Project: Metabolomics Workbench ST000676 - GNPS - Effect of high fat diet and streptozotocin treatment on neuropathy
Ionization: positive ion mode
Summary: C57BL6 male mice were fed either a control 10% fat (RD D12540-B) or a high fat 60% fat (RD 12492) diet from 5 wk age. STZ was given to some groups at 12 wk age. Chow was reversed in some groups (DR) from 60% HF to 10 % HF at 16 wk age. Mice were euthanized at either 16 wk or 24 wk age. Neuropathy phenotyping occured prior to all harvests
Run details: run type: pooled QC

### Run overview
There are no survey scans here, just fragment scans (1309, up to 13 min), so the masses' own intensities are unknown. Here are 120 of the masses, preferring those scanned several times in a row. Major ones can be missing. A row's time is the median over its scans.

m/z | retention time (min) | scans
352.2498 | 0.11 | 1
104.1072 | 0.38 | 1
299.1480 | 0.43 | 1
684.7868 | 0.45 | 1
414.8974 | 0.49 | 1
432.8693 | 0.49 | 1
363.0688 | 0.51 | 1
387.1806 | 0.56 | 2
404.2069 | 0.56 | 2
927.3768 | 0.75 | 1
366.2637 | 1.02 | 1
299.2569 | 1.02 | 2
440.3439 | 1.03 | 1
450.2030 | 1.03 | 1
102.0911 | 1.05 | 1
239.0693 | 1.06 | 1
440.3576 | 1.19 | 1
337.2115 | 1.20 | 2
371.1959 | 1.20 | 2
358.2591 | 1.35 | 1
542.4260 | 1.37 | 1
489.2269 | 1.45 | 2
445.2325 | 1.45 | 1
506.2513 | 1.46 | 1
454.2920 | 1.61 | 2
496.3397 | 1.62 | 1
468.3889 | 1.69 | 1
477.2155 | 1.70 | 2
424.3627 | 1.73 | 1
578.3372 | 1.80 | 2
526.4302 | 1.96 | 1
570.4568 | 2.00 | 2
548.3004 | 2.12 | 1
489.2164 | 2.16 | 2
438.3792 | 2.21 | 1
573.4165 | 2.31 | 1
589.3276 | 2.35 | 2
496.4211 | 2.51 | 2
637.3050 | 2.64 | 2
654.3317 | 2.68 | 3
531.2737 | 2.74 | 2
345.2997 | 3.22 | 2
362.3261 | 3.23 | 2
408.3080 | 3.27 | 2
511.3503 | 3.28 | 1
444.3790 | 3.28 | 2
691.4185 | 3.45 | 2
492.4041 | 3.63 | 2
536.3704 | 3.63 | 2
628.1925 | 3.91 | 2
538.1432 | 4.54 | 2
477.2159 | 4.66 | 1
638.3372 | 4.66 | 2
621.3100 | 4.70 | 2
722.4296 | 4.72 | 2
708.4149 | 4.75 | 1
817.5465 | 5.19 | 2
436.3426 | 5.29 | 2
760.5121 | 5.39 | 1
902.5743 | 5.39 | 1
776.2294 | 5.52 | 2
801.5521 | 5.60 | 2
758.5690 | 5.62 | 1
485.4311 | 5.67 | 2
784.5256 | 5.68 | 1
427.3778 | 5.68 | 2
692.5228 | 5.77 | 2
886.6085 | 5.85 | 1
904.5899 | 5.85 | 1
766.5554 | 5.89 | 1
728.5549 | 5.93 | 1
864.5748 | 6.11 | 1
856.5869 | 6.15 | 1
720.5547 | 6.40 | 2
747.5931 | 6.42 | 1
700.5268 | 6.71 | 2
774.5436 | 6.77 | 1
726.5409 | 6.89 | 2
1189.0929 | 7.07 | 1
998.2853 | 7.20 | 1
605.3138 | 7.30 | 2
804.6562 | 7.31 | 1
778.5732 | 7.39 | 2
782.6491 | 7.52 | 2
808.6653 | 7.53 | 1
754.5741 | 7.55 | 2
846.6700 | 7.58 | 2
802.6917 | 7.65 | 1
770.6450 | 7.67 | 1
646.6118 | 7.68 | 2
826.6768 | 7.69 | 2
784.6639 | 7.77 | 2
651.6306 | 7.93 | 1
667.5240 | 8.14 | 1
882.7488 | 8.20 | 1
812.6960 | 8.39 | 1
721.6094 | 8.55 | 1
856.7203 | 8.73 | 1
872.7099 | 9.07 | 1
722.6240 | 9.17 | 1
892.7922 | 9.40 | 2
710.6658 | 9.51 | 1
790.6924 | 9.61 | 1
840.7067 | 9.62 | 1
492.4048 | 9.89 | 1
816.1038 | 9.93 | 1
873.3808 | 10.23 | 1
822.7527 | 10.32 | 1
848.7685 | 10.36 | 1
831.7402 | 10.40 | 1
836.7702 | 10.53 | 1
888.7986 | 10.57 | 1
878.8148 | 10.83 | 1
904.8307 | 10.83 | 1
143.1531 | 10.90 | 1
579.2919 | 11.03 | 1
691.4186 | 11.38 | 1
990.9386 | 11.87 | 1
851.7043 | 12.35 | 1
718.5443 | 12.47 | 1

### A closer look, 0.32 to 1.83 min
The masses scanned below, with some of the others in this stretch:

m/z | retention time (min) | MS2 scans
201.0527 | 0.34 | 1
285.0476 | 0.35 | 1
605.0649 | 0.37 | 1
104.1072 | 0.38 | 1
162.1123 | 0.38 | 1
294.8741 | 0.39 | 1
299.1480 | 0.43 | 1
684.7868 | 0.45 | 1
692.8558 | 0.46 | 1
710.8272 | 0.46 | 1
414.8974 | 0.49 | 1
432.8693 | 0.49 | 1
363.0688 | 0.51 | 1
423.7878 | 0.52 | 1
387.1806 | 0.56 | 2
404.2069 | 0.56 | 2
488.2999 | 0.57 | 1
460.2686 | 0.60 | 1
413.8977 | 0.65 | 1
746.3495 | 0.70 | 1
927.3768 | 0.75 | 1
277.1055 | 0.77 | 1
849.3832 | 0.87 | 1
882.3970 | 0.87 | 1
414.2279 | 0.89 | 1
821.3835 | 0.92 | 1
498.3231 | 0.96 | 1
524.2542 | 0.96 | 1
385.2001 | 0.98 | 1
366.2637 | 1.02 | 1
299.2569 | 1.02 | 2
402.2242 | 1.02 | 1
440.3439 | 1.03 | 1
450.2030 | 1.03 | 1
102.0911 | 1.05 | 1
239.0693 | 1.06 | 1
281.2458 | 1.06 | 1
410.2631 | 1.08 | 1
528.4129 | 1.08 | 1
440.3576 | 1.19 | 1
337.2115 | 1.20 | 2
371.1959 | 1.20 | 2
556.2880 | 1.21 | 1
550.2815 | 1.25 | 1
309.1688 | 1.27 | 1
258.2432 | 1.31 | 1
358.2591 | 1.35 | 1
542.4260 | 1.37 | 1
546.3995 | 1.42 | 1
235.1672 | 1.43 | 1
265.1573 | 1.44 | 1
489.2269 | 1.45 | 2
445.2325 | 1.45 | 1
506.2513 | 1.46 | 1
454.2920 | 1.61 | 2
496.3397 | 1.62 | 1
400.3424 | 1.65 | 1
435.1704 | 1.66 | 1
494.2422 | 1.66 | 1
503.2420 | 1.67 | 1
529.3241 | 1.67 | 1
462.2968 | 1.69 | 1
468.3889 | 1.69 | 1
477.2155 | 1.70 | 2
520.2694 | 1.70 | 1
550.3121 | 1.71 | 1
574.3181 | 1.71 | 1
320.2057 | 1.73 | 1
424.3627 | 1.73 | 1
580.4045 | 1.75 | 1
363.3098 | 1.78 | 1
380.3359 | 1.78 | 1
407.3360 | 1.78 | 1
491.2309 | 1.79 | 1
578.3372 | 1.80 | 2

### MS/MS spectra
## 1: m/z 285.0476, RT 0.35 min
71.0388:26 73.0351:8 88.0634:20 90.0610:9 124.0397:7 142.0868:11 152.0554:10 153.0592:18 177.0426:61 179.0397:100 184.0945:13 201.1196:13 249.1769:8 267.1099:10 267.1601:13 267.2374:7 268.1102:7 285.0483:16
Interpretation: Fragments with one fitting formula: 124.0397 C6H6NO2+.

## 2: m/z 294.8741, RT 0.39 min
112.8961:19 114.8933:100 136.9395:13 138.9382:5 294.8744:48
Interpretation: Reads as inorganic or metal-containing ion. Confidence 0.80.

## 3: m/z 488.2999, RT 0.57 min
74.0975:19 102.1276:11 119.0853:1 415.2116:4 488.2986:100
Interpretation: Fragments with one fitting formula: 119.0853 C9H11+, 102.1276 C6H16N+.

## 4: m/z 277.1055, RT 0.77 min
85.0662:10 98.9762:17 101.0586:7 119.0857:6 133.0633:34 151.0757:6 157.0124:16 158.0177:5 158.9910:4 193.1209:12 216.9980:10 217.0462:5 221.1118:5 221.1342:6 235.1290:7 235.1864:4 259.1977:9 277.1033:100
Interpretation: Fragments with one fitting formula: 119.0857 C9H11+.

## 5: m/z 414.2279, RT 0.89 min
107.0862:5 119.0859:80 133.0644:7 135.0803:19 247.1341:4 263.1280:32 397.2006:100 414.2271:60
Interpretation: Ion formula C24H32NO5+; adduct and structure open. Confidence 0.99.
Annotated peaks:
  414.2271 C24H32NO5+ precursor
  397.2006 C24H29O5+ loss of NH3
  263.1280 C15H19O4+ loss of C9H13NO
  135.0803 C9H11O+
  133.0644 C9H9O+
  119.0859 C9H11+
  107.0862 C8H11+

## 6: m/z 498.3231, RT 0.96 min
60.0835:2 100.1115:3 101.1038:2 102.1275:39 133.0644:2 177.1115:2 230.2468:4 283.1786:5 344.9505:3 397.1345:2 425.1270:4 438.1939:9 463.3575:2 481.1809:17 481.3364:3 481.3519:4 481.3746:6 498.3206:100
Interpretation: Fragments with one fitting formula: 102.1275 C6H16N+, 100.1115 C6H14N+.

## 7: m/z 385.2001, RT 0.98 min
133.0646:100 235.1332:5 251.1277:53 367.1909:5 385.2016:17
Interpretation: Ion formula C23H29O5+; adduct and structure open. Confidence 0.99.
Annotated peaks:
  385.2016 C23H29O5+ precursor
  367.1909 C23H27O4+ loss of H2O
  251.1277 C14H19O4+ loss of C9H10O
  235.1332 C14H19O3+ loss of C9H10O2
  133.0646 C9H9O+

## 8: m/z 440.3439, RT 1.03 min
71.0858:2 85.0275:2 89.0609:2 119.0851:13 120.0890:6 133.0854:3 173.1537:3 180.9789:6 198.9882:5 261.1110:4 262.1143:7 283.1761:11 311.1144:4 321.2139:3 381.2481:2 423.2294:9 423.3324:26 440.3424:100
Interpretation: Fragments with one fitting formula: 173.1537 C10H21O2+, 119.0851 C9H11+, 85.0275 C4H5O2+, 71.0858 C5H11+.

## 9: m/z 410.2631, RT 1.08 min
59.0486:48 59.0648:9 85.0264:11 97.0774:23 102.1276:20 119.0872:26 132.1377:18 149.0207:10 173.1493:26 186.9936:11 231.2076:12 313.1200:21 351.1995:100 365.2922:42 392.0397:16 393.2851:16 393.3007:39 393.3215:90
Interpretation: Fragments with one fitting formula: 132.1377 C7H18NO+, 102.1276 C6H16N+, 59.0486 C3H7O+.

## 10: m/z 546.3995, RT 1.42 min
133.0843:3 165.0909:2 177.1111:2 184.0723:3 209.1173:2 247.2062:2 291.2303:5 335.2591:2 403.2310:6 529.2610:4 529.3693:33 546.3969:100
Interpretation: Ion C29H56NO8+, likely [M+NH4]+ of C29H52O8; structure open. Confidence 0.98. Likely class: Benzene and substituted derivatives.
Chance of each structure for C29H52O8 [M+NH4]+:
  CCCCCCC(C)(C)c1ccc(OCCOCCOCCOCCOCCOCCOCCO)cc1, p=31%
  CCCCCCCCCc1ccc(OCCOCCOCCOCCOCCOCCOCCO)cc1, p=15%
  CCC(C)CCC(CC)c1ccc(OCCOCCOCCOCCOCCOCCOCCO)cc1, p=5%
  CC(C)CCCCCCc1ccc(OCCOCCOCCOCCOCCOCCOCCO)cc1, p=4%
  none of these, p=45%
Annotated peaks:
  546.3969 C29H56NO8+ precursor
  529.3693 C29H53O8+ loss of NH3
  403.2310 C20H35O8+ loss of C9H21N
  291.2303 C19H31O2+
  247.2062 C17H27O+
  209.1173 C12H17O3+
  165.0909 C10H13O2+

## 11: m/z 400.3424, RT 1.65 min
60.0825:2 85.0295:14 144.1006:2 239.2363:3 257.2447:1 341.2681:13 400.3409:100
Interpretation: Ion formula C23H46NO4+; adduct and structure open. Confidence 1.00. Likely class: Fatty Acyls.
Annotated peaks:
  400.3409 C23H46NO4+ precursor
  341.2681 C20H37O4+ loss of C3H9N
  239.2363 C16H31O+ loss of C7H15NO3
  144.1006 C7H14NO2+

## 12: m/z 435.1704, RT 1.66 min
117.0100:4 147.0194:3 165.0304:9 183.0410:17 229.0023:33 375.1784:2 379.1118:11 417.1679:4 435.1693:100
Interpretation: Ion C19H33O7P2+, likely [M+H]+ of C19H32O7P2; structure open. Confidence 0.93. Likely class: Benzene and substituted derivatives.
Chance of each structure for C19H32O7P2 [M+H]+:
  CC(C)(C)c1ccc(OP2OCC(CO)(COP(O)O)CO2)c(C(C)(C)C)c1 (in silico), p=20%
  none of these, p=80%
Annotated peaks:
  435.1693 C19H33O7P2+ precursor
  229.0023 C5H11O6P2+
  165.0304 C5H10O4P+
  147.0194 C5H8O3P+

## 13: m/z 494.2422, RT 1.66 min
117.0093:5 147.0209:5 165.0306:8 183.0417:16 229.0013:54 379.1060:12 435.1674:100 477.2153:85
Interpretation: Tentative composition C22H42NO7P2+. This ion alone may not settle the call. Confidence 0.71.
Annotated peaks:
  477.2153 C22H39O7P2+ loss of NH3
  435.1674 C19H33O7P2+ loss of C3H9N
  379.1060 C15H25O7P2+ loss of C7H17N
  229.0013 C5H11O6P2+
  165.0306 C5H10O4P+
  147.0209 C5H8O3P+

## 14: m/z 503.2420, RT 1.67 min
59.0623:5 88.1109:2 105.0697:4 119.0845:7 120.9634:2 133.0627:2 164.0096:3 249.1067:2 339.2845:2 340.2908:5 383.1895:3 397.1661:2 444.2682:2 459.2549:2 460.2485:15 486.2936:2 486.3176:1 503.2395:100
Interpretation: Fragments with one fitting formula: 119.0845 C9H11+, 105.0697 C8H9+, 88.1109 C5H14N+.

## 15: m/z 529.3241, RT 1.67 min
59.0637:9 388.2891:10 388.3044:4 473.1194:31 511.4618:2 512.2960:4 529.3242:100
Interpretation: Mass differences fit NH3 to 512.2960, C2H8NO4P to 388.3044.

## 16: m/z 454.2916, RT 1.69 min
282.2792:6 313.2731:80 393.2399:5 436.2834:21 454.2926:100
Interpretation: [M+H]+ of LPE 16:0, C21H44NO7P (rule-based lipid annotation).
Annotated peaks:
  454.2926 C21H45NO7P+ precursor
  436.2834 C21H43NO6P+ loss of H2O
  393.2399 C19H38O6P+ loss of C2H7NO
  313.2731 C19H37O3+ loss of C2H8NO4P
  282.2792 C18H36NO+ loss of C3H9O6P

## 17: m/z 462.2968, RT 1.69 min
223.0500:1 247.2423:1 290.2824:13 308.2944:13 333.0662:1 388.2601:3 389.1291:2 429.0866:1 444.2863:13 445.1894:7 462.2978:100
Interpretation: Mass differences fit H2O to 444.2863. Formula candidates: C23H45NO6P+, score 0.72; C25H40N3O5+, score 0.22. If right, neutral C23H44NO6P, [M+H]+. Under C23H45NO6P+: fragments: 444.2863 C23H43NO5P+, 388.2601 C20H39NO4P+, 308.2944 C20H38NO+, 290.2824 C20H36N+, 247.2423 C18H31+, 223.0500 C11H12O3P+.

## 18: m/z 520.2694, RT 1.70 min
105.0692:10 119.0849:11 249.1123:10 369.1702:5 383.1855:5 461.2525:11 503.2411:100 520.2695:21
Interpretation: Tentative composition C31H38NO6+. Confidence 0.58.
Annotated peaks:
  520.2695 C31H38NO6+ precursor
  503.2411 C31H35O6+ loss of NH3
  461.2525 C29H35NO4+•
  383.1855 C23H27O5+ loss of C8H11NO
  369.1702 C22H25O5+ loss of C9H13NO
  249.1123 C14H17O4+
  119.0849 C9H11+
  105.0692 C8H9+

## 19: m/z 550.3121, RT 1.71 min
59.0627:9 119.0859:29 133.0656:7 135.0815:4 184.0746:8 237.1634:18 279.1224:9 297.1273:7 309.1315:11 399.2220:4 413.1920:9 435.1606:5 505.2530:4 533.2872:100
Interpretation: Mass differences fit NH3 to 533.2872. Formula candidates: C28H44N3O8+, score 0.59; C26H49NO9P+, score 0.14. Under C28H44N3O8+: fragments: 533.2872 C28H41N2O8+, 505.2530 C26H37N2O8+, 413.1920 C19H29N2O8+, 309.1315 C16H21O6+, 279.1224 C15H19O5+, 237.1634 C18H21+, 133.0656 C9H9O+, 119.0859 C9H11+.

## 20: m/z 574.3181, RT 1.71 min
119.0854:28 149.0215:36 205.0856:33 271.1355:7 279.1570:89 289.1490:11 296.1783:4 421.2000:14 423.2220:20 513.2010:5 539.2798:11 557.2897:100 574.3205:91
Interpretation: Mass differences fit NH3 to 557.2897, H2O + NH3 to 539.2798. Fragments with one fitting formula: 119.0854 C9H11+.

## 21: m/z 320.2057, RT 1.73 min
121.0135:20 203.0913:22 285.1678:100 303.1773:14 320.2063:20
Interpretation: Mass differences fit H2O + NH3 to 285.1678. Formula candidates: C15H30NO6+, score 0.85. Under C15H30NO6+: fragment formulas: 285.1678 C15H25O5+, 203.0913 C9H15O5+, 121.0135 C3H5O5+.

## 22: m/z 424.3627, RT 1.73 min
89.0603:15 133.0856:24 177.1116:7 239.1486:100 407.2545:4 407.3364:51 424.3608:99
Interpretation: Likely Laureth-5, CCCCCCCCCCCCOCCOCCOCCOCCOCCO or a close isomer (C22H46O6, [M+NH4]+). Confidence 0.78. Likely class: Organooxygen compounds.
Annotated peaks:
  424.3608 C22H50NO6+ precursor
  407.3364 C22H47O6+ loss of NH3
  239.1486 C10H23O6+ loss of C12H27N

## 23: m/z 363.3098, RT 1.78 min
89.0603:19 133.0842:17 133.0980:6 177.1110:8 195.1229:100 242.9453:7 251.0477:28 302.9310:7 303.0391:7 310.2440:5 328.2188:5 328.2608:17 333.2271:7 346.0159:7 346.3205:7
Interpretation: Tentatively 3,6,9,12-Tetraoxatetracosan-1-ol, CCCCCCCCCCCCOCCOCCOCCOCCO or a related isomer (C20H42O5, [M+H]+). A better scan would help confirm this. Confidence 0.59.
Chance of each structure for C20H42O5 [M+H]+:
  3,6,9,12-Tetraoxatetracosan-1-ol, CCCCCCCCCCCCOCCOCCOCCOCCO, p=40%
  2-[2-[2-[2-(4-methylundecoxy)ethoxy]ethoxy]ethoxy]ethanol, CCCCCCCC(C)CCCOCCOCCOCCOCCO, p=4%
  2-[2-[2-[2-(3-methylundecoxy)ethoxy]ethoxy]ethoxy]ethanol, CCCCCCCCC(C)CCOCCOCCOCCOCCO, p=4%
  2-[2-[2-[2-(2-methylundecoxy)ethoxy]ethoxy]ethoxy]ethanol, CCCCCCCCCC(C)COCCOCCOCCOCCO, p=4%
  2-[2-[2-(2-dodecan-2-yloxyethoxy)ethoxy]ethoxy]ethanol, CCCCCCCCCCC(C)OCCOCCOCCOCCO, p=4%
  none of these, p=44%
Annotated peaks:
  195.1229 C8H19O5+ loss of C12H24

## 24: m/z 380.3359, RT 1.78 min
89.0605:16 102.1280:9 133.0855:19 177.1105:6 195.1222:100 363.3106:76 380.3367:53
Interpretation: Elutes with scan 23, and the two masses fit one molecule, C20H42O5, as [M+H]+ there and [M+NH4]+ here. Likely 3,6,9,12-Tetraoxatetracosan-1-ol, CCCCCCCCCCCCOCCOCCOCCOCCO or a close isomer (C20H42O5, [M+NH4]+). Confidence 0.79.
Annotated peaks:
  380.3367 C20H46NO5+ precursor
  363.3106 C20H43O5+ loss of NH3
  195.1222 C8H19O5+ loss of C12H27N

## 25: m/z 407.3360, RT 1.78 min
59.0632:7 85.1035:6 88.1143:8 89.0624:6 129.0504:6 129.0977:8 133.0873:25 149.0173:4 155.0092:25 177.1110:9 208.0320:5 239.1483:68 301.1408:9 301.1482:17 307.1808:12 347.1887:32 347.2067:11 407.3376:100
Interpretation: Elutes with scan 22, and together they fit one molecule, C22H46O6, as [M+NH4]+ there and [M+H]+ here. So this ion is probably C22H47O6+.

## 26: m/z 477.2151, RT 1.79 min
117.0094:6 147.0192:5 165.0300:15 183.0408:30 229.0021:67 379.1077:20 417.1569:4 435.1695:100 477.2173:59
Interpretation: Tentative composition C22H39O7P2+. Confidence 0.74. Likely class: Benzene and substituted derivatives.
Annotated peaks:
  477.2173 C22H39O7P2+ precursor
  435.1695 C19H33O7P2+ loss of C3H6
  417.1569 C19H31O6P2+ loss of C3H8O
  379.1077 C15H25O7P2+ loss of C7H14
  229.0021 C5H11O6P2+
  165.0300 C5H10O4P+

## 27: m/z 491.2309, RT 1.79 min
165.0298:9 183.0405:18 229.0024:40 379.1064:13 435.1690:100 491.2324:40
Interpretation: Tentative composition C23H41O7P2+. Confidence 0.59. Likely class: Benzene and substituted derivatives.
Annotated peaks:
  491.2324 C23H41O7P2+ precursor
  435.1690 C19H33O7P2+ loss of C4H8
  379.1064 C15H25O7P2+ loss of C8H16
  229.0024 C5H11O6P2+
  165.0298 C5H10O4P+

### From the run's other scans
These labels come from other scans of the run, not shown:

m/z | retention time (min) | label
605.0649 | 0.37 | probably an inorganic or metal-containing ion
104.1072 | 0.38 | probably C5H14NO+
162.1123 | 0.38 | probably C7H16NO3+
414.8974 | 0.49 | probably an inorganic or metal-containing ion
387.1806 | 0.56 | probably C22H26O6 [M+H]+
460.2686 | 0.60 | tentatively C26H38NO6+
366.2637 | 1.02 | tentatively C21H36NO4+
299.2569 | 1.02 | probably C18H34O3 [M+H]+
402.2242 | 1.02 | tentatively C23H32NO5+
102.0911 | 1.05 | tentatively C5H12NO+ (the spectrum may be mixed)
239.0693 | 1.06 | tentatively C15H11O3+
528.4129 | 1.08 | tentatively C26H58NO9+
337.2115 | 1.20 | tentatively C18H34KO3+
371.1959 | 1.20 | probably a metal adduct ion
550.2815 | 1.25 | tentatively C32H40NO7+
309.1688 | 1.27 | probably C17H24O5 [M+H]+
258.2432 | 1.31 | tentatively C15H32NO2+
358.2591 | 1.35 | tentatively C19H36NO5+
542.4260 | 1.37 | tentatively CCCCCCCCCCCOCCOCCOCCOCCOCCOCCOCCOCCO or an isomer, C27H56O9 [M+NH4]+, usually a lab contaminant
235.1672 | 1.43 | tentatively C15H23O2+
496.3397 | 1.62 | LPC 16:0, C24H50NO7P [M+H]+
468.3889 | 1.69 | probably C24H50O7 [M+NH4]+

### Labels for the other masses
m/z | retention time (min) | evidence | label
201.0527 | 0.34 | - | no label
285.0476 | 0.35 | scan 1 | no label
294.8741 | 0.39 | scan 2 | probably an inorganic or metal-containing ion
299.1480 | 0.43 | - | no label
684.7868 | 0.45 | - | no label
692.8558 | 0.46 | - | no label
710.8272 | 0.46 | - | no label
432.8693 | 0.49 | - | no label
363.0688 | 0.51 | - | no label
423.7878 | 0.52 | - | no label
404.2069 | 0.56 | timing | probably [M+NH4]+ of the molecule that gives 387.1806 (C22H26O6)
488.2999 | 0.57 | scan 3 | no label
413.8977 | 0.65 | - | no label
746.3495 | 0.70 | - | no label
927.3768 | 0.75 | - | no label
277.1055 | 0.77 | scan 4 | no label
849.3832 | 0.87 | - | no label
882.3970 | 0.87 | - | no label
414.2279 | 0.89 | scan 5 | C24H32NO5+
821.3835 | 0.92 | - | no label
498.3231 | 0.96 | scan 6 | no label
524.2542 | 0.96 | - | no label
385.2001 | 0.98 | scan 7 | C23H29O5+
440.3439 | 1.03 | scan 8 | no label
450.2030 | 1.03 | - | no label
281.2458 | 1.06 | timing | probably [M+H-H2O]+ of the molecule that gives 299.2569 (C18H34O3)
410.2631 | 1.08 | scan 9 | no label
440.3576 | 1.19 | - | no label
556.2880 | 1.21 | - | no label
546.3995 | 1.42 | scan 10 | probably C29H52O8 [M+NH4]+
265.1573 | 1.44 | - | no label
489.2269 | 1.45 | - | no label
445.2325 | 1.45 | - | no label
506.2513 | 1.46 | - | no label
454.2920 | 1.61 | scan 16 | LPE 16:0, C21H44NO7P [M+H]+
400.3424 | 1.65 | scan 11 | C23H46NO4+
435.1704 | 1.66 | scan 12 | probably C19H32O7P2 [M+H]+
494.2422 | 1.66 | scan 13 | tentatively C22H42NO7P2+
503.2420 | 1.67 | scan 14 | no label
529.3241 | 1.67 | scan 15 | no label
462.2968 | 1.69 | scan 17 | no label
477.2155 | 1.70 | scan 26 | tentatively C22H39O7P2+
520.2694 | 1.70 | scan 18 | tentatively C31H38NO6+
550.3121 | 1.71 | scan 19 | no label
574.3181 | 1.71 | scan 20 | no label
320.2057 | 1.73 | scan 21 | no label
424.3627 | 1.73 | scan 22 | likely Laureth-5 or an isomer, C22H46O6 [M+NH4]+, usually a lab contaminant
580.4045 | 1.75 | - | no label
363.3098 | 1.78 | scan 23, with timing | probably [M+H]+ of the molecule that gives 380.3359 (likely 3,6,9,12-Tetraoxatetracosan-1-ol or an isomer), usually a lab contaminant
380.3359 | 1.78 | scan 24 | likely 3,6,9,12-Tetraoxatetracosan-1-ol or an isomer, C20H42O5 [M+NH4]+, usually a lab contaminant
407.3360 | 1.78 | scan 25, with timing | probably [M+H]+ of the molecule that gives 424.3627 (likely Laureth-5 or an isomer), usually a lab contaminant
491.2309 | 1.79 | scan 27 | tentatively C23H41O7P2+
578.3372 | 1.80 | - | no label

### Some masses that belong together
- At 0.56 min, 2 masses probably come from one molecule, C22H26O6: 387.1806 [M+H]+ and 404.2069 [M+NH4]+.
- At 1.02 min, 2 masses probably come from one molecule, C18H34O3: 299.2569 [M+H]+ and 281.2458 [M+H-H2O]+.
- At 1.73 min, 2 masses probably come from one molecule, likely Laureth-5 or an isomer (C22H46O6), usually a lab contaminant: 424.3627 [M+NH4]+ and 407.3360 [M+H]+.
- At 1.78 min, 2 masses probably come from one molecule, likely 3,6,9,12-Tetraoxatetracosan-1-ol or an isomer (C20H42O5), usually a lab contaminant: 380.3359 [M+NH4]+ and 363.3098 [M+H]+.